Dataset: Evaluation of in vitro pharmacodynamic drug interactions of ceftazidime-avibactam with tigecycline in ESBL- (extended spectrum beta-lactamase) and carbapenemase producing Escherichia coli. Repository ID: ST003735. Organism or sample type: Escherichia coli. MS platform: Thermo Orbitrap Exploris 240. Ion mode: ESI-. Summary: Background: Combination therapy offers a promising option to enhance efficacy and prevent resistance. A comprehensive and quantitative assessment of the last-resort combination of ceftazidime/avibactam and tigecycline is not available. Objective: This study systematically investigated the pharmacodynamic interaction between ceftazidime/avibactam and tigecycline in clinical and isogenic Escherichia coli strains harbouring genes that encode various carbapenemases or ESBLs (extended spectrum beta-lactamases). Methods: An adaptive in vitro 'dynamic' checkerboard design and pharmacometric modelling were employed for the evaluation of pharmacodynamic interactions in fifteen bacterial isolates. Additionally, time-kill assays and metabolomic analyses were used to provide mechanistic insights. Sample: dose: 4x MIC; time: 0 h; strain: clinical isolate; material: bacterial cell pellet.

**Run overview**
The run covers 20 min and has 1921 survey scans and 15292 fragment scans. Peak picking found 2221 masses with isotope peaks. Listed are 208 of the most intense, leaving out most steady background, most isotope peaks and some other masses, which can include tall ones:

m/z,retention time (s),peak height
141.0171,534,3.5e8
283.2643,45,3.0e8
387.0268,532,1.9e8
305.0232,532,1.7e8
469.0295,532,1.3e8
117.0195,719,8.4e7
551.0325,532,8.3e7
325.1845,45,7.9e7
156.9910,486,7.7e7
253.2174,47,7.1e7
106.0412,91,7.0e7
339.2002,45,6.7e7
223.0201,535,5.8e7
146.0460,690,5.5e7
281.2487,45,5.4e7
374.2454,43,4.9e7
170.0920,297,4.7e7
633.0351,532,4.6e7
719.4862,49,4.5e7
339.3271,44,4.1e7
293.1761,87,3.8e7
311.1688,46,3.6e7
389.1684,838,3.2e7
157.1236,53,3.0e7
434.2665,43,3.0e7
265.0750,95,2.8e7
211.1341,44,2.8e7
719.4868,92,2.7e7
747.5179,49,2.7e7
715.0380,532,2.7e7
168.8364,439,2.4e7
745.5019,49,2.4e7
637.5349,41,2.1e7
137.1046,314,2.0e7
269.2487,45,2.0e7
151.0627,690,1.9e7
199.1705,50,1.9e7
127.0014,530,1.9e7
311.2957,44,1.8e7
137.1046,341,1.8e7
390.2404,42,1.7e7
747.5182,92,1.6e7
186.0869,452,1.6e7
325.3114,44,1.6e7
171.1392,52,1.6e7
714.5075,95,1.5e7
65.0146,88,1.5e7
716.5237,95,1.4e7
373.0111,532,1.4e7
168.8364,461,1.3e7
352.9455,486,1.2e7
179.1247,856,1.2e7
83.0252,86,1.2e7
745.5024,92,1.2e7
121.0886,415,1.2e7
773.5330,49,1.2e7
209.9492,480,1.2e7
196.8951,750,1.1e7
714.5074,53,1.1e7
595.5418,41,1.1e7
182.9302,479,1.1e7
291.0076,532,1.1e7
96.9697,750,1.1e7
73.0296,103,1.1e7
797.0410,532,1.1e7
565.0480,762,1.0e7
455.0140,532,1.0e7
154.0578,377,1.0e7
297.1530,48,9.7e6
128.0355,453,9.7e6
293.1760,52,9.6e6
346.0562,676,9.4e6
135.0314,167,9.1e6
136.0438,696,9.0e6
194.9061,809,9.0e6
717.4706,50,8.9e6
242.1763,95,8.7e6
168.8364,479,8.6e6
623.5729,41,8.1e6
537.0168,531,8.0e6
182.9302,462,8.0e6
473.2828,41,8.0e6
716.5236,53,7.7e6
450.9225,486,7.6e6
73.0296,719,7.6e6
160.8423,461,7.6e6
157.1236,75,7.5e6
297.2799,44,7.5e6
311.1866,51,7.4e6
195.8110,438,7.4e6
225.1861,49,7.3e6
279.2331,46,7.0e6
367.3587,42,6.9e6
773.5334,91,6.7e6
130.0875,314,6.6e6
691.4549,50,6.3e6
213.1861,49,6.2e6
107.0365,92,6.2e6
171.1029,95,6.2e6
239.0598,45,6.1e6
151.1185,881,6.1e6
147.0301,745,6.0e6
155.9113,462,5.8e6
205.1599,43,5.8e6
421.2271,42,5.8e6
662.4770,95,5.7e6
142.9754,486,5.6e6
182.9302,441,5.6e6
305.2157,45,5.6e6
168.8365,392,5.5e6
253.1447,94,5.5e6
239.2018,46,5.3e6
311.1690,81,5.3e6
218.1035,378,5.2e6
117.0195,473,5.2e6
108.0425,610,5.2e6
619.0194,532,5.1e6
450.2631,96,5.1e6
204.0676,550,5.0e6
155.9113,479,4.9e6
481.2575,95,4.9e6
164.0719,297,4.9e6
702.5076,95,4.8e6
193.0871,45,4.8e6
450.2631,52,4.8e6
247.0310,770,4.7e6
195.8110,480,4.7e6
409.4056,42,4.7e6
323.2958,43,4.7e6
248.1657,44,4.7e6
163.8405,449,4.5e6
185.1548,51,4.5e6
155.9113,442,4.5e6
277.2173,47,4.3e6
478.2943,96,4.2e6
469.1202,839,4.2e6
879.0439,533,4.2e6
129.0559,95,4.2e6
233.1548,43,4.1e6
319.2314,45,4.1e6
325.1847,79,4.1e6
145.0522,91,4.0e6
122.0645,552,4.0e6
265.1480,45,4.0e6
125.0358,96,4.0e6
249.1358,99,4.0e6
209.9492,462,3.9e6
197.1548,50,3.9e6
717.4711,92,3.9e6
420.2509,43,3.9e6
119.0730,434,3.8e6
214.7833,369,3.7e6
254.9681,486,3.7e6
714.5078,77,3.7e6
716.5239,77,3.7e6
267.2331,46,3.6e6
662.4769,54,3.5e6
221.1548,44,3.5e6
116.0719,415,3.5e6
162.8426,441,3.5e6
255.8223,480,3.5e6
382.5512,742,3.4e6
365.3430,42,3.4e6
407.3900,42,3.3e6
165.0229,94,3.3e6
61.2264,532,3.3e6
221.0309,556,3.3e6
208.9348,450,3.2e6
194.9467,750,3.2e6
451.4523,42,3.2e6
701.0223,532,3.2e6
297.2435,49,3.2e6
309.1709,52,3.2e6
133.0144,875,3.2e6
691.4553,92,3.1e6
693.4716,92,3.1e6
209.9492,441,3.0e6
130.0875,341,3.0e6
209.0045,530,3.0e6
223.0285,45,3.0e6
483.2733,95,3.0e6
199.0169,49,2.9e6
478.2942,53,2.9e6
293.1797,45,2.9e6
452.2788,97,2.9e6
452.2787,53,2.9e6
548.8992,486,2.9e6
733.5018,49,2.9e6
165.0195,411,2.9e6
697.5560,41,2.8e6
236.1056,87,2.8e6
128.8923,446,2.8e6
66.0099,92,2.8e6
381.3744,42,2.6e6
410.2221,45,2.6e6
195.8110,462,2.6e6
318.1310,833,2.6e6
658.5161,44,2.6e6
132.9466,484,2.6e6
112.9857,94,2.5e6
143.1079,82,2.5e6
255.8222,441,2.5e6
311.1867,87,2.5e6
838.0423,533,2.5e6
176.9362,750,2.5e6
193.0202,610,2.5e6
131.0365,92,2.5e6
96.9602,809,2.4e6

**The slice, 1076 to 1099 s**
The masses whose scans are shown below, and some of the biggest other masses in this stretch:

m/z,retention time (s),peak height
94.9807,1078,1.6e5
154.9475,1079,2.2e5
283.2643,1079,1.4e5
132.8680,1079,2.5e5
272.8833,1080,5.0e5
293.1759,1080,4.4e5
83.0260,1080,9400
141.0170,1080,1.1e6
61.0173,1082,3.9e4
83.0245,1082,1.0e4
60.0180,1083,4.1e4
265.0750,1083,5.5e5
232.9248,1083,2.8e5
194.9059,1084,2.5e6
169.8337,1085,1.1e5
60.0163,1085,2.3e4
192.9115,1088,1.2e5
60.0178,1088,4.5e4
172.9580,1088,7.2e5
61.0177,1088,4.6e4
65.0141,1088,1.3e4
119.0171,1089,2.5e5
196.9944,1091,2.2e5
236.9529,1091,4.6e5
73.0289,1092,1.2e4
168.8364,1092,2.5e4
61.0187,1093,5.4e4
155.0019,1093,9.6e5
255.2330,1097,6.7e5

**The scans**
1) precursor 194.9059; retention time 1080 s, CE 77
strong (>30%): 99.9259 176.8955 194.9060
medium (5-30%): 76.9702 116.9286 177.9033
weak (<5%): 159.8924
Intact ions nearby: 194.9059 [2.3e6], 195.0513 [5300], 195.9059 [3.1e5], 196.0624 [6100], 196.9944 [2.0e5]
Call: Likely inorganic or metal-containing ion. Confidence 0.80.

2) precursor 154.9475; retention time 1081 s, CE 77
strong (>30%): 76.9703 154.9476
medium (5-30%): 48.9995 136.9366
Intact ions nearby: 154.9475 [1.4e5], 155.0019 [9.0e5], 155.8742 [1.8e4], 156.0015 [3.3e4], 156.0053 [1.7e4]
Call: Best ion formula, uncertain: C2H3O4S2-. A better scan would help confirm this. Confidence 0.86. The spectrum may be mixed.
Fragment ions: m/z 76.9703 CHO2S- (loss of CH2O2S) | m/z 136.9366 C2HO3S2- (loss of H2O) | m/z 154.9476 C2H3O4S2- precursor

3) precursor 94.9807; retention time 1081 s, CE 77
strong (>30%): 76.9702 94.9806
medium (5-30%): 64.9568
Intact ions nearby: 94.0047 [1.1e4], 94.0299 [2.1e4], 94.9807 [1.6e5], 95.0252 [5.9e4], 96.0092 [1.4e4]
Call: The ion is CH3O3S-. A better scan would help confirm this. Confidence 0.98.
Fragment ions: m/z 76.9702 CHO2S- (loss of H2O) | m/z 94.9806 CH3O3S- precursor
Chance of each structure for CH4O3S [M-H]-: Methanesulfonic acid, CS(=O)(=O)O: 26% | C=S(=O)(O)O: 6% | hydroxymethanesulfinic acid, O=S(O)CO: 3% | something else: 65%

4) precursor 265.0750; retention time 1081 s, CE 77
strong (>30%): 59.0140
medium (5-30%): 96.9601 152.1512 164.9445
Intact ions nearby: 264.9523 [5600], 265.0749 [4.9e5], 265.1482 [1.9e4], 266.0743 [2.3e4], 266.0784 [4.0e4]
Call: Best ion formula, uncertain: C10H17O6S-. Confidence 0.65.
Fragment ions: m/z 59.0140 C2H3O2- | m/z 96.9601 HO4S-

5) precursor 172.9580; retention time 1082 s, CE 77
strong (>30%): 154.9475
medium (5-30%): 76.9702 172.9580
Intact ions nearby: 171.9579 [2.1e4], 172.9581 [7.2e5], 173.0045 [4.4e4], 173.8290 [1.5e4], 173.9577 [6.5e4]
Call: Best ion formula, uncertain: C2H5O5S2-. A better scan would help confirm this. Confidence 0.70.
Fragment ions: m/z 76.9702 CHO2S- (loss of CH4O3S) | m/z 154.9475 C2H3O4S2- (loss of H2O) | m/z 172.9580 C2H5O5S2- precursor

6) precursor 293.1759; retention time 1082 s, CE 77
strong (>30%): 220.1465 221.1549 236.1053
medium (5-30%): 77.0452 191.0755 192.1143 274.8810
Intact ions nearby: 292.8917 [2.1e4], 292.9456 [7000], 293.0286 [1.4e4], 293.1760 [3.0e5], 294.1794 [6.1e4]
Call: Ranked ion formulas (unconfirmed): C17H25O4- 0.86. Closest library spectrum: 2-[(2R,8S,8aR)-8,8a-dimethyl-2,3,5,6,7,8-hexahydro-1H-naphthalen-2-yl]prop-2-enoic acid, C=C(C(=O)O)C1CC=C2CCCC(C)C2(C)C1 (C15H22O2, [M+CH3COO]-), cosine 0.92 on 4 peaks; too weak to name it.

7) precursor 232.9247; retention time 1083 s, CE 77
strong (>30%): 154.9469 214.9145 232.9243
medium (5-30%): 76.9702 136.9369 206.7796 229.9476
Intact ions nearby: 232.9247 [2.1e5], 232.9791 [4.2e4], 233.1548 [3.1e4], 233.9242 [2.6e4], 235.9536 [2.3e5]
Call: Likely inorganic or metal-containing ion. Confidence 0.80.

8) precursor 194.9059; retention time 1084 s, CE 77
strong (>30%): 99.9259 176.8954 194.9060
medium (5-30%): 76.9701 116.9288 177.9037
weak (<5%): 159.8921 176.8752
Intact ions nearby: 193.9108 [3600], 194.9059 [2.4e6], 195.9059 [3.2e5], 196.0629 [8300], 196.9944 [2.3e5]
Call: Likely inorganic or metal-containing ion. Confidence 0.80.

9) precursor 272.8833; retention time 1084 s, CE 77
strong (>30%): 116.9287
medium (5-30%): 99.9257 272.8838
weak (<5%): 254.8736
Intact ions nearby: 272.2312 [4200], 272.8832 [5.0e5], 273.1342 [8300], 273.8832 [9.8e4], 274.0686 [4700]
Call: Likely inorganic or metal-containing ion. A better scan would help confirm this. Confidence 0.78.

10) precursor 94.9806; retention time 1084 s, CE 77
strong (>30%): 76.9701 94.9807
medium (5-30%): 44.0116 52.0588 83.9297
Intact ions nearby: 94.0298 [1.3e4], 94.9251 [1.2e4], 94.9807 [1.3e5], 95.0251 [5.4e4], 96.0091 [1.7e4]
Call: The ion is CH3O3S-. A better scan would help confirm this. Confidence 0.97.
Fragment ions: m/z 76.9701 CHO2S- (loss of H2O) | m/z 94.9807 CH3O3S- precursor
Chance of each structure for CH4O3S [M-H]-: Methanesulfonic acid, CS(=O)(=O)O: 26% | C=S(=O)(O)O: 4% | something else: 70%

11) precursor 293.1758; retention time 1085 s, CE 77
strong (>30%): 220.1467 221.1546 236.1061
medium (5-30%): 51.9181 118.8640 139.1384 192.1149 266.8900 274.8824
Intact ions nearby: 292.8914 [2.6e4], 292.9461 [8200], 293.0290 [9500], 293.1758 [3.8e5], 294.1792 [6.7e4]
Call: Ranked ion formulas (unconfirmed): C17H25O4- 0.89. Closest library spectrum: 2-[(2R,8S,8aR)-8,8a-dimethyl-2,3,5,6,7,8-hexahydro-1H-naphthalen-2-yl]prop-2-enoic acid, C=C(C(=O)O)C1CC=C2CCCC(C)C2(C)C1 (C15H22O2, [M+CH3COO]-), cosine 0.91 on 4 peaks; too weak to name it.

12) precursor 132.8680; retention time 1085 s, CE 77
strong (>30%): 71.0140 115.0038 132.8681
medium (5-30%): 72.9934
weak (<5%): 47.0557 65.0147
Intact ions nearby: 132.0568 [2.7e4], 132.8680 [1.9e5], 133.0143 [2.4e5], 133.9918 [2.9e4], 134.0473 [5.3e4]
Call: No confident match or formula. The spectrum may be mixed.

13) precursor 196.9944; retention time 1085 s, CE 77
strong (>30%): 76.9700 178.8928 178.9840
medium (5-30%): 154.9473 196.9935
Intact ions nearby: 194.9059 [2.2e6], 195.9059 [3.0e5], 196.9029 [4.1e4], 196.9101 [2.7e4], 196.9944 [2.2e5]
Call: Likely inorganic or metal-containing ion. Confidence 0.80.

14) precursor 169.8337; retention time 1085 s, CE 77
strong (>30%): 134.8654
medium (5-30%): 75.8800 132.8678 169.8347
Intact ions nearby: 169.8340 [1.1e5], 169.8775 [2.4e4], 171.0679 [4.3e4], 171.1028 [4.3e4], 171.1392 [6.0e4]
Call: Likely inorganic or metal-containing ion. A better scan would help confirm this. Confidence 0.78.

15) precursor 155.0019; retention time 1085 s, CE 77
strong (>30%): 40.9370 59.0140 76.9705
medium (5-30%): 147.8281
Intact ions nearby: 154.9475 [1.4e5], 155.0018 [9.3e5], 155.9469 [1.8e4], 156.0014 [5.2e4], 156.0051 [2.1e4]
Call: Best ion formula, uncertain: C3H7O5S-. Confidence 0.60.
Fragment ions: m/z 59.0140 C2H3O2- (loss of CH4O3S) | m/z 76.9705 CHO2S- (loss of C2H6O3)

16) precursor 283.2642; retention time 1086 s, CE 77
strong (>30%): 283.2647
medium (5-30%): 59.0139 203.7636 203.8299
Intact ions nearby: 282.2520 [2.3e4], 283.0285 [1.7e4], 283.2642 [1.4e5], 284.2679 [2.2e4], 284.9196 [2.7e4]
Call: C18H35O2-; most likely C18H36O2 as [M-H]-. No structure assigned.

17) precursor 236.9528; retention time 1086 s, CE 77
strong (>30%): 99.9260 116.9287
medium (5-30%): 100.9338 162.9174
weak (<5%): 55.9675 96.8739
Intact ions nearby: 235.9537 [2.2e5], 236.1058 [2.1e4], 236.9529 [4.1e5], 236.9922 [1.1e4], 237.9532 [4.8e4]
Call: Likely metal adduct ion. Confidence 0.53.

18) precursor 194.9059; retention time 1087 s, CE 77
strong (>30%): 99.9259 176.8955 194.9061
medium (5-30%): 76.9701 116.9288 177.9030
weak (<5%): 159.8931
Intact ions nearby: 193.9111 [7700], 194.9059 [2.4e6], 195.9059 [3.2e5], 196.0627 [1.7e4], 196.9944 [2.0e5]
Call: Likely inorganic or metal-containing ion. Confidence 0.80.

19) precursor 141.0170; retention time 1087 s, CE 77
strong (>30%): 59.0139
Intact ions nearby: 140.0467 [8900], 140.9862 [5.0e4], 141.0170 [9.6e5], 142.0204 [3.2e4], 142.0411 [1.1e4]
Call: Best ion formula, uncertain: C4H4F3O2-. Confidence 0.54.
Fragment ions: m/z 59.0139 C2H3O2- (loss of C2HF3)
Chance of each structure for C4H5F3O2 [M-H]-: CCOC(=O)C(F)(F)F: 28% | something else: 72%

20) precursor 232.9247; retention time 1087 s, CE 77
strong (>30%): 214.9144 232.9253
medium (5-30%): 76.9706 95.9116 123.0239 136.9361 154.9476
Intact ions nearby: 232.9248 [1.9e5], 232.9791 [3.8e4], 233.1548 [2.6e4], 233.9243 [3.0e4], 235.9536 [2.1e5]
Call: Likely inorganic or metal-containing ion. Confidence 0.80.

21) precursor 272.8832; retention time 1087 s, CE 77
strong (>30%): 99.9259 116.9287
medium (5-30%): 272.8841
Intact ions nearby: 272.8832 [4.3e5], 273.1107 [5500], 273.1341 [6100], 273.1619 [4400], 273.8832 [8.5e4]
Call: Likely inorganic or metal-containing ion. A better scan would help confirm this. Confidence 0.78.

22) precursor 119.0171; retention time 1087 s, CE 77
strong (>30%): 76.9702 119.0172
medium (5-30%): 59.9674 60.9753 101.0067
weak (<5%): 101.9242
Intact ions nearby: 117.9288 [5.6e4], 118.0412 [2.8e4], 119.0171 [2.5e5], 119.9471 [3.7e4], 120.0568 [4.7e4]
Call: Best ion formula, uncertain: C4H7O2S-. Confidence 0.51.
Fragment ions: m/z 60.9753 CHOS- (loss of C3H6O) | m/z 76.9702 CHO2S- (loss of C3H6) | m/z 101.0067 C4H5OS- (loss of H2O) | m/z 119.0172 C4H7O2S- precursor

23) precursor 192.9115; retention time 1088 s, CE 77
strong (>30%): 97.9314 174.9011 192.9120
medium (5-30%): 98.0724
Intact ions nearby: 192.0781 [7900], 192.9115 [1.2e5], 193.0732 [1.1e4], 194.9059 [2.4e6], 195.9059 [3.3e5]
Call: Likely inorganic or metal-containing ion. A better scan would help confirm this. Confidence 0.78.

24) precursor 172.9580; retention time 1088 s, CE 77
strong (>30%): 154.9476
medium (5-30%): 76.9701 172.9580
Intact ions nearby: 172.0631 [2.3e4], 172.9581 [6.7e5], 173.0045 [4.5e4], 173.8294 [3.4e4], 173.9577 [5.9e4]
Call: Best ion formula, uncertain: C2H5O5S2-. A better scan would help confirm this. Confidence 0.77.
Fragment ions: m/z 76.9701 CHO2S- (loss of CH4O3S) | m/z 154.9476 C2H3O4S2- (loss of H2O) | m/z 172.9580 C2H5O5S2- precursor

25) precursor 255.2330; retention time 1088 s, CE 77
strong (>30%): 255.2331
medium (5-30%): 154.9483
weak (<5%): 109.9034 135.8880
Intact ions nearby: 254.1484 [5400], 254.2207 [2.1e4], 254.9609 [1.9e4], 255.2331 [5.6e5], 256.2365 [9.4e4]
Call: The ion is C16H31O2-.

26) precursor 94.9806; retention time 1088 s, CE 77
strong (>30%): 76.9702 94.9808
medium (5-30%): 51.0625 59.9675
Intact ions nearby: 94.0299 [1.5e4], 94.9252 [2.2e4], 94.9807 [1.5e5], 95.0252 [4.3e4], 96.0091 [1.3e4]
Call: Best ion formula, uncertain: CH3O3S-. Confidence 0.54.
Fragment ions: m/z 76.9702 CHO2S- (loss of H2O) | m/z 94.9808 CH3O3S- precursor

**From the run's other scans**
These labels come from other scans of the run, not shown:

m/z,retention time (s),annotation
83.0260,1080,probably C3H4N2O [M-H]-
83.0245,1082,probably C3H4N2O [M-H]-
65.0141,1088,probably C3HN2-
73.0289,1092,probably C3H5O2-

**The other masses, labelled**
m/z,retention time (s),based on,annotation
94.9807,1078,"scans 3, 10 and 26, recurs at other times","probably CH3O3S- (perhaps background, or a peak's tail)"
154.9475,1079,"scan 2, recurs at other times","tentatively C2H3O4S2- (the spectrum may be mixed) (perhaps background, or a peak's tail)"
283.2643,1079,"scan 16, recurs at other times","probably C18H36O2 [M-H]- (perhaps background, or a peak's tail)"
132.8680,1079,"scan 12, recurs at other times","unknown (perhaps background, or a peak's tail)"
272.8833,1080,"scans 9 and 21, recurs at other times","probably an inorganic or metal-containing ion (perhaps background, or a peak's tail)"
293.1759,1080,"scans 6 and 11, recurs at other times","unknown (perhaps background, or a peak's tail)"
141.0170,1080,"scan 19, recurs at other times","tentatively C4H4F3O2- (perhaps background, or a peak's tail)"
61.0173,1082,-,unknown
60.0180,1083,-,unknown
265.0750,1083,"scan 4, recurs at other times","tentatively C10H17O6S- (perhaps background, or a peak's tail)"
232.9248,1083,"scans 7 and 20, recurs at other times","probably an inorganic or metal-containing ion (perhaps background, or a peak's tail)"
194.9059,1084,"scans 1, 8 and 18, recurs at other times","probably an inorganic or metal-containing ion (perhaps background, or a peak's tail)"
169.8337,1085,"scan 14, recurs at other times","probably an inorganic or metal-containing ion (perhaps background, or a peak's tail)"
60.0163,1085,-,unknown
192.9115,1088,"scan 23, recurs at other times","probably an inorganic or metal-containing ion (perhaps background, or a peak's tail)"
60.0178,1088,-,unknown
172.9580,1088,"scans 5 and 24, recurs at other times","tentatively C2H5O5S2- (perhaps background, or a peak's tail)"
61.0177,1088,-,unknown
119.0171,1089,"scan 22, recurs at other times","tentatively C4H7O2S- (perhaps background, or a peak's tail)"
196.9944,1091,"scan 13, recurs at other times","probably an inorganic or metal-containing ion (perhaps background, or a peak's tail)"
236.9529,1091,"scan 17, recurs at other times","probably a metal adduct ion (perhaps background, or a peak's tail)"
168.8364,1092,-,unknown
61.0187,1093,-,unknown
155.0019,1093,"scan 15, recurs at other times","tentatively C3H7O5S- (perhaps background, or a peak's tail)"
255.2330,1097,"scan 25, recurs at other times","probably C16H31O2- (perhaps background, or a peak's tail)"